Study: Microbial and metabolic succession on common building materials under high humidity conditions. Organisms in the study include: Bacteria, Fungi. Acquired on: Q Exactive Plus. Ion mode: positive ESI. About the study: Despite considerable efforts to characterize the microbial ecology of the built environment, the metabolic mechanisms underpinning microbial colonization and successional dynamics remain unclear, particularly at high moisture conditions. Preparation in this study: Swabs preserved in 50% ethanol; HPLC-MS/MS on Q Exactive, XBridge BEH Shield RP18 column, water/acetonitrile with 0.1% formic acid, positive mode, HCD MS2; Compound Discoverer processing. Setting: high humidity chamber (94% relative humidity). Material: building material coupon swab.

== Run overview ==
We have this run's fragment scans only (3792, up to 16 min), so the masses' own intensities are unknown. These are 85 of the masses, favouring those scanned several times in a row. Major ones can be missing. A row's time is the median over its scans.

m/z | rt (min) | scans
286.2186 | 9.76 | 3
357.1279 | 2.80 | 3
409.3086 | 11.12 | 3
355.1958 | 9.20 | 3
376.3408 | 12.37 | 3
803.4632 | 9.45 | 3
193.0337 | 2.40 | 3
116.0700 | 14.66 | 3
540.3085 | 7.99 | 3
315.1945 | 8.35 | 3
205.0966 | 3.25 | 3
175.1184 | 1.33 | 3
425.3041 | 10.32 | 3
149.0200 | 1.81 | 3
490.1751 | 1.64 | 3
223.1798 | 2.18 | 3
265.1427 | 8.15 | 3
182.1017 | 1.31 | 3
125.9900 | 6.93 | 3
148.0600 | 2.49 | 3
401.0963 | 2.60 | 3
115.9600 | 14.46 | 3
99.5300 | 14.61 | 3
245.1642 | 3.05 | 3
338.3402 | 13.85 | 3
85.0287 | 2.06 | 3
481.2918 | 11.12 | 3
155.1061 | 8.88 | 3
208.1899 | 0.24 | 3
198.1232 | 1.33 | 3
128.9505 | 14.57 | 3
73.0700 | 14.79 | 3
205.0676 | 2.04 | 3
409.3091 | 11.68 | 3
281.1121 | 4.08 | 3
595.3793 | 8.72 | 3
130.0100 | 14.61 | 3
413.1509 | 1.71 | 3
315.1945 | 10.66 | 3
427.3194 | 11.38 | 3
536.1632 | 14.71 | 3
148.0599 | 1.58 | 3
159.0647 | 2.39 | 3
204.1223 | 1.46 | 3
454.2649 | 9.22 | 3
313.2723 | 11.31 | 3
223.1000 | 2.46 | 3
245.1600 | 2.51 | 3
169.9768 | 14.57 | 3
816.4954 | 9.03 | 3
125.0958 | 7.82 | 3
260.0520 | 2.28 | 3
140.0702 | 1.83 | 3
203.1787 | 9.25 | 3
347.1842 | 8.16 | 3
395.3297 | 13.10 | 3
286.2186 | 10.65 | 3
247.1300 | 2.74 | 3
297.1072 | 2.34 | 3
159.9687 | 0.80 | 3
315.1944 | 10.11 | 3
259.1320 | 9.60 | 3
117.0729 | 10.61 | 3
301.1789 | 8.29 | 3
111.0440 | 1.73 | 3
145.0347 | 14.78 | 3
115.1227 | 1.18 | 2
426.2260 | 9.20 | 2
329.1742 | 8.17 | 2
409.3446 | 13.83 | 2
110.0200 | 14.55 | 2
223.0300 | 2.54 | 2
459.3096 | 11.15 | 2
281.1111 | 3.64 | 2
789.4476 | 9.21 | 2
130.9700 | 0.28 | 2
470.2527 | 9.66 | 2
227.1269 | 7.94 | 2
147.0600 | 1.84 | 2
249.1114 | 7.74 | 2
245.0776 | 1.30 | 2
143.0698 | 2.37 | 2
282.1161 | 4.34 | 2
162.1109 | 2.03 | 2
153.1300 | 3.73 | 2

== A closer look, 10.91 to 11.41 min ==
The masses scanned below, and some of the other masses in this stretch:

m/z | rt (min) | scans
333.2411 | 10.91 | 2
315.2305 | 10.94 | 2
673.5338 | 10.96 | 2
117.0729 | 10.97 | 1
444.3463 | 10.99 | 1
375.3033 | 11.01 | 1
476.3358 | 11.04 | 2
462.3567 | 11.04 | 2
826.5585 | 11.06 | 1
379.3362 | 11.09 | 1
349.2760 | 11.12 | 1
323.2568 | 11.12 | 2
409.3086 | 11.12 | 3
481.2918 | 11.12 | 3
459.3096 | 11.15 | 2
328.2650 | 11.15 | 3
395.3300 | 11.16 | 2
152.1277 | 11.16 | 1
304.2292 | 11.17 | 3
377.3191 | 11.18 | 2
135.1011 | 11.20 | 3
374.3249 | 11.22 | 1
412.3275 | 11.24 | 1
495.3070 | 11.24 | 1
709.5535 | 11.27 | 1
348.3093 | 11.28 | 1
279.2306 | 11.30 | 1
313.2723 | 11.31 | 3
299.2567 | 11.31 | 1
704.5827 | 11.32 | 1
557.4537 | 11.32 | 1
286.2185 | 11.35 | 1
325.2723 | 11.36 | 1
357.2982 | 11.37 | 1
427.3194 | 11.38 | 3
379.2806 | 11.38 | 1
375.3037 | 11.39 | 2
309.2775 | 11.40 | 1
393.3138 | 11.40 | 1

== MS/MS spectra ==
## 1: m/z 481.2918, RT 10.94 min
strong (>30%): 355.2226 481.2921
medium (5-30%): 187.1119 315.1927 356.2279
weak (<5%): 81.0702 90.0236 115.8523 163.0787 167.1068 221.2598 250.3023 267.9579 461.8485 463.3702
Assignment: Ion C28H42NaO5+, likely [M+Na]+ of C28H42O5; structure open. (p = 0.75). Class: Prenol lipids. A better scan would help confirm this.
Structure candidates for C28H42O5 [M+Na]+, most likely first:
29% Chaxine B, CC(C)C(C)C=CC(C)C1CCC2C(=CC(=O)OC3(C)CCC(O)CC3=O)C(=O)CCC21C
4% CC(C)C(C)C=CC(C)C1CCC2C(=CC(=O)OC3CCC(C)(O)C(=O)C3)C(=O)CCC21C
67% none of these
Peak assignments:
81.0702 C6H9+
167.1068 C10H15O2+
187.1119 C13H15O+
315.1927 C18H28NaO3+
355.2226 C21H32NaO3+
481.2921 C28H42NaO5+ (precursor)

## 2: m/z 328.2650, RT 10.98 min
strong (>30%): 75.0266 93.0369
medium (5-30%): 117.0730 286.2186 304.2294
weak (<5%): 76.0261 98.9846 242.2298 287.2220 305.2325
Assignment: Precursor loses C3H6 to 286.2186. Candidate ion formulas, none certain: C19H38NOS+, score 0.19. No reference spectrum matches.

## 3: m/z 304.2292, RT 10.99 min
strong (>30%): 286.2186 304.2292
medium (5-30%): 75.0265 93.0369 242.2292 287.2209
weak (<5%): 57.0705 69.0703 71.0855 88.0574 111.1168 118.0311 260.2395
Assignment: Precursor loses H2O to 286.2186. Candidate ion formulas, none certain: C16H34NO2S+, score 0.55. The first would be C16H33NO2S as [M+H]+. Assuming C16H34NO2S+: assigned product ions: 286.2186 C16H32NOS+, 260.2395 C15H34NS+, 111.1168 C8H15+, 93.0369 C3H9OS+, 75.0265 C3H7S+, 69.0703 C5H9+. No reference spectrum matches.

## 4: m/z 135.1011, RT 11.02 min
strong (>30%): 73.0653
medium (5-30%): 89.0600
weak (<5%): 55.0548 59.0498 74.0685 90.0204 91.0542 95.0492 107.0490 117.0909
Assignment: Likely 2-(2-Ethoxyethoxy)ethanol, CCOCCOCCO (C6H14O3, [M+H]+). (p = 0.80). Class: Organooxygen compounds.
Structure candidates for C6H14O3 [M+H]+, most likely first:
80% 2-(2-Ethoxyethoxy)ethanol, CCOCCOCCO
20% none of these
Peak assignments:
59.0498 C3H7O+ (C3H8O2 lost)
73.0653 C4H9O+ from *CCOCC
89.0600 C4H9O2+ (C2H6O lost)

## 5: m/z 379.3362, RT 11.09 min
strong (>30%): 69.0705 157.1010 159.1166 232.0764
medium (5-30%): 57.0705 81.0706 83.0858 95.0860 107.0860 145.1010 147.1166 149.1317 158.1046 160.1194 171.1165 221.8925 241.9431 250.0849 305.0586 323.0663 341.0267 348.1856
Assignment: Small ions: 171.1165 C13H15+, 159.1166 C12H15+, 157.1010 C12H13+, 149.1317 C11H17+, 147.1166 C11H15+, 145.1010 C11H13+, 107.0860 C8H11+, 95.0860 C7H11+, 83.0858 C6H11+, 69.0705 C5H9+, 57.0705 C4H9+. Candidate ion formulas, none certain: C28H43+, score 0.19. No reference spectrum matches.

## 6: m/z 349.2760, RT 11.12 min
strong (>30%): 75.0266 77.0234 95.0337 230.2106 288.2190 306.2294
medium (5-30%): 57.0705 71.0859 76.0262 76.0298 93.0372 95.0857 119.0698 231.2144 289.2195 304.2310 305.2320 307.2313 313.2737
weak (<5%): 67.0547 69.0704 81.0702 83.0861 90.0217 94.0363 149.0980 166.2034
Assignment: Small ions: 119.0698 C5H11O3+, 95.0857 C7H11+, 77.0234 C2H5O3+, 71.0859 C5H11+, 57.0705 C4H9+. No confident formula. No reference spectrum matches.

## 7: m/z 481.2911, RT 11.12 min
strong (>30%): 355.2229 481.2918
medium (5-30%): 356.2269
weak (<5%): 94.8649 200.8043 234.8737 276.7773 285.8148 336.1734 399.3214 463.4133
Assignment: Ion C28H42NaO5+, likely [M+Na]+ of C28H42O5; structure open. A better scan would help confirm this. (p = 0.74).
Structure candidates for C28H42O5 [M+Na]+, most likely first:
29% Chaxine B, CC(C)C(C)C=CC(C)C1CCC2C(=CC(=O)OC3(C)CCC(O)CC3=O)C(=O)CCC21C
71% none of these
Peak assignments:
355.2229 C21H32NaO3+
481.2918 C28H42NaO5+ (precursor)

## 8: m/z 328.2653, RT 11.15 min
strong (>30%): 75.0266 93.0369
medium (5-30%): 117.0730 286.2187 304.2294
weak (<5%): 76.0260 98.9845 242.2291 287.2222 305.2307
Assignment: Precursor loses C3H6 to 286.2187. Candidate ion formulas, none certain: C19H38NOS+, score 0.41. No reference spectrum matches.

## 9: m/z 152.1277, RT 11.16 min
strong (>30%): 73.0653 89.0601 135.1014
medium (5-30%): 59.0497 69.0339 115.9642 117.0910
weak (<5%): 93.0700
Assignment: Likely 2-(2-Ethoxyethoxy)ethanol, CCOCCOCCO (C6H14O3, [M+NH4]+). (p = 0.81). Class: Organooxygen compounds.
Structure candidates for C6H14O3 [M+NH4]+, most likely first:
81% 2-(2-Ethoxyethoxy)ethanol, CCOCCOCCO
19% none of these
Peak assignments:
59.0497 C3H7O+
69.0339 C4H5O+
73.0653 C4H9O+ from *CCOCC
89.0601 C4H9O2+
117.0910 C6H13O2+ (H2O + NH3 lost)
135.1014 C6H15O3+ (NH3 lost)

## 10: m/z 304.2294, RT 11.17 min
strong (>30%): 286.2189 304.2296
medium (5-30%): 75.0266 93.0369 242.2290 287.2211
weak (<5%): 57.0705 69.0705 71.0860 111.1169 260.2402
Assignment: Precursor loses H2O to 286.2189. Small ions: 111.1169 C8H15+, 69.0705 C5H9+. Candidate ion formulas, none certain: C16H34NO2S+, score 0.48. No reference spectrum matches.

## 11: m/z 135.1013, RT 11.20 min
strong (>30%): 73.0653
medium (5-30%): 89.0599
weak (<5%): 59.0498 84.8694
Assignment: Likely 2-(2-Ethoxyethoxy)ethanol, CCOCCOCCO (C6H14O3, [M+H]+). (p = 0.80). Class: Organooxygen compounds.
Structure candidates for C6H14O3 [M+H]+, most likely first:
80% 2-(2-Ethoxyethoxy)ethanol, CCOCCOCCO
20% none of these
Peak assignments:
73.0653 C4H9O+ from *CCOCC
89.0599 C4H9O2+ (C2H6O lost)

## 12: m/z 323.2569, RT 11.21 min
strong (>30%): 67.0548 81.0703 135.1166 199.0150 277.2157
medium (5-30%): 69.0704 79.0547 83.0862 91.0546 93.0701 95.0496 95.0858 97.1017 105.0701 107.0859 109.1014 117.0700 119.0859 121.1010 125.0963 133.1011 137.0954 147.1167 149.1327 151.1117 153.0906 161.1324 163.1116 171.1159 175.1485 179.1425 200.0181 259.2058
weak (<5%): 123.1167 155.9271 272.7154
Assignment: Ion formula C20H35O3+; adduct and structure open. (p = 1.00).
Peak assignments:
67.0548 C5H7+
69.0704 C5H9+
79.0547 C6H7+
81.0703 C6H9+
83.0862 C6H11+
91.0546 C7H7+
93.0701 C7H9+
95.0496 C6H7O+
95.0858 C7H11+
97.1017 C7H13+
105.0701 C8H9+
107.0859 C8H11+
109.1014 C8H13+
117.0700 C9H9+
119.0859 C9H11+
121.1010 C9H13+
123.1167 C9H15+
125.0963 C8H13O+
133.1011 C10H13+
135.1166 C10H15+
137.0954 C9H13O+
147.1167 C11H15+
149.1327 C11H17+
151.1117 C10H15O+
153.0906 C9H13O2+
161.1324 C12H17+
163.1116 C11H15O+
171.1159 C13H15+
175.1485 C13H19+
179.1425 C12H19O+
259.2058 C18H27O+
277.2157 C18H29O2+ (C2H6O lost)

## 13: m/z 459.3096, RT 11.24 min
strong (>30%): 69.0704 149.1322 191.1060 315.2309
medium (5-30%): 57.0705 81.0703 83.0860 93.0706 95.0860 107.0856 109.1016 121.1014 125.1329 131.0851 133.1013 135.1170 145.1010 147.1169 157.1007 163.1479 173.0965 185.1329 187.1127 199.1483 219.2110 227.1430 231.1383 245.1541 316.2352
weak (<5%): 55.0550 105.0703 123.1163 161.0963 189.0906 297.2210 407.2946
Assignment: This mass peaks at the same time as that of scan 1, and the two masses fit one molecule, C28H42O5, as [M+Na]+ there and [M+H]+ here. [M+H]+ of C28H42O5; a weak lead is Chaxine B, CC(C)C(C)C=CC(C)C1CCC2C(=CC(=O)OC3(C)CCC(O)CC3=O)C(=O)CCC21C or something close to it. (p = 0.50). Class: Prenol lipids.
Structure candidates for C28H42O5 [M+H]+, most likely first:
41% Chaxine B, CC(C)C(C)C=CC(C)C1CCC2C(=CC(=O)OC3(C)CCC(O)CC3=O)C(=O)CCC21C
16% CC(C)C(C)C=CC(C)C1CCC2C(=CC(=O)OC3CCC(C)(O)C(=O)C3)C(=O)CCC21C
43% none of these
Peak assignments:
55.0550 C4H7+
57.0705 C4H9+
69.0704 C5H9+
81.0703 C6H9+
83.0860 C6H11+
93.0706 C7H9+
95.0860 C7H11+
105.0703 C8H9+
107.0856 C8H11+
109.1016 C8H13+
121.1014 C9H13+
123.1163 C9H15+
125.1329 C9H17+
131.0851 C10H11+
133.1013 C10H13+
135.1170 C10H15+
145.1010 C11H13+
147.1169 C11H15+
149.1322 C11H17+
157.1007 C12H13+
161.0963 C11H13O+
163.1479 C12H19+
173.0965 C12H13O+
185.1329 C14H17+
189.0906 C12H13O2+
191.1060 C12H15O2+
199.1483 C15H19+
219.2110 C16H27+
227.1430 C16H19O+
231.1383 C15H19O2+
245.1541 C16H21O2+
297.2210 C21H29O+
315.2309 C21H31O2+

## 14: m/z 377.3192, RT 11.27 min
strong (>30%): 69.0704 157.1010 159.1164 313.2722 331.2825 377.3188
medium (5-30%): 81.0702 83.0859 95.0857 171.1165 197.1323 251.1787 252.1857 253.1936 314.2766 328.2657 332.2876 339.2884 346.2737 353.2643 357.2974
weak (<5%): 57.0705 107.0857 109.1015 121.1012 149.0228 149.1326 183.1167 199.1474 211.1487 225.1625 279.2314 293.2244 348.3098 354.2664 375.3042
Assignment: Tentative composition C28H41+. Some main peaks are unassigned, so the spectrum may be mixed.

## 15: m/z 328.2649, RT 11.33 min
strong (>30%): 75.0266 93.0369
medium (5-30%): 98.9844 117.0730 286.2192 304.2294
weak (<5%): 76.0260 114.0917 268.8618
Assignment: Precursor loses C3H6 to 286.2192. Candidate ion formulas, none certain: C19H38NOS+, score 0.38. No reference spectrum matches.

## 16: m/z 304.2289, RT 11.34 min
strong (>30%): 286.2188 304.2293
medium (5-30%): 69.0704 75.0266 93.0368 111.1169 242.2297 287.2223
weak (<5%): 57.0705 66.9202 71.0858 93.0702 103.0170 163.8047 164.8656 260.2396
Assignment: Precursor loses H2O to 286.2188. Small ions: 111.1169 C8H15+, 69.0704 C5H9+. Candidate ion formulas, none certain: C16H34NO2S+, score 0.39. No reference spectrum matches.

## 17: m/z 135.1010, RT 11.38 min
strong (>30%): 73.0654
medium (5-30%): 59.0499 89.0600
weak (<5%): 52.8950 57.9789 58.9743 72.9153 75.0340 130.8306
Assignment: Likely 2-(2-Ethoxyethoxy)ethanol, CCOCCOCCO (C6H14O3, [M+H]+). (p = 0.80). Class: Organooxygen compounds.
Structure candidates for C6H14O3 [M+H]+, most likely first:
80% 2-(2-Ethoxyethoxy)ethanol, CCOCCOCCO
20% none of these
Peak assignments:
59.0499 C3H7O+ (C3H8O2 lost)
73.0654 C4H9O+ from *CCOCC
89.0600 C4H9O2+ (C2H6O lost)

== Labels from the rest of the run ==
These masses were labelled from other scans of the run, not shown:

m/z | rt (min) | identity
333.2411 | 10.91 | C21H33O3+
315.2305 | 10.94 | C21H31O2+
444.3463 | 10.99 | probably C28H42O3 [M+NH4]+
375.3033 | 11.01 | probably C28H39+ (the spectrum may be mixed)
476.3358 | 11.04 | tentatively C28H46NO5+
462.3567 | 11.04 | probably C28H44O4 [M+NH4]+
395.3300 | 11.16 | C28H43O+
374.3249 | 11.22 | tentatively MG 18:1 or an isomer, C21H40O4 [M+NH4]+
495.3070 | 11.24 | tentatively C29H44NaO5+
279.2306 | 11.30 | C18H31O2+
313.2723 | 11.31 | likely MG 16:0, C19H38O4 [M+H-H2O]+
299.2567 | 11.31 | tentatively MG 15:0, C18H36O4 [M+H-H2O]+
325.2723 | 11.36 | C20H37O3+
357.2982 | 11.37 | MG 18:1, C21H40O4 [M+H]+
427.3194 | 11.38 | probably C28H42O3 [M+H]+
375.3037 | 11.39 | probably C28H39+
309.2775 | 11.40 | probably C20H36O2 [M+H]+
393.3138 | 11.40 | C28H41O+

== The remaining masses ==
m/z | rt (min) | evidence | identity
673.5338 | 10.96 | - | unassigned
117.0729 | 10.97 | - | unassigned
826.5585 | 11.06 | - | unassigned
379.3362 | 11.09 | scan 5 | unassigned
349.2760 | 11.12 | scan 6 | unassigned
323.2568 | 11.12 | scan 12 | C20H35O3+
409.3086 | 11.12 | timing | probably [M+H-2H2O]+ of the molecule that gives 462.3567 (C28H44O4)
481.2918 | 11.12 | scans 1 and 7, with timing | probably [M+Na]+ of the molecule that gives 459.3096 (tentatively Chaxine B or an isomer)
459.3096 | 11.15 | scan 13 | tentatively Chaxine B or an isomer, C28H42O5 [M+H]+
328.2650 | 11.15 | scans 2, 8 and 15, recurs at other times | unassigned (perhaps background, or a peak's tail)
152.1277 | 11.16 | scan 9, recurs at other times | likely 2-(2-Ethoxyethoxy)ethanol, C6H14O3 [M+NH4]+, usually a lab contaminant (perhaps background, or a peak's tail)
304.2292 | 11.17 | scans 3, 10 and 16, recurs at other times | unassigned (perhaps background, or a peak's tail)
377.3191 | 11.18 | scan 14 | tentatively C28H41+ (the spectrum may be mixed)
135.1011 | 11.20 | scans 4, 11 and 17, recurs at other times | likely 2-(2-Ethoxyethoxy)ethanol, C6H14O3 [M+H]+, usually a lab contaminant (perhaps background, or a peak's tail)
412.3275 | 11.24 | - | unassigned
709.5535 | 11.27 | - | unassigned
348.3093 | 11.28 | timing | probably [M+NH4]+ of the molecule that gives 313.2723 (likely MG 16:0)
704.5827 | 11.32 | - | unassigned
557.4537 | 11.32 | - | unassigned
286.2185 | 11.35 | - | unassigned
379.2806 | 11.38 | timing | probably [M+Na]+ of the molecule that gives 357.2982 (MG 18:1)

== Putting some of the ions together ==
- At 11.04 min, 2 masses probably come from one molecule, C28H44O4: 462.3567 [M+NH4]+ and 409.3086 [M+H-2H2O]+.
- At 11.15 min, 2 masses probably come from one molecule, tentatively Chaxine B or an isomer (C28H42O5): 459.3096 [M+H]+ and 481.2918 [M+Na]+.
- At 11.31 min, 2 masses probably come from one molecule, likely MG 16:0 (C19H38O4): 313.2723 [M+H-H2O]+ and 348.3093 [M+NH4]+.
- At 11.37 min, 2 masses probably come from one molecule, MG 18:1 (C21H40O4): 357.2982 [M+H]+ and 379.2806 [M+Na]+.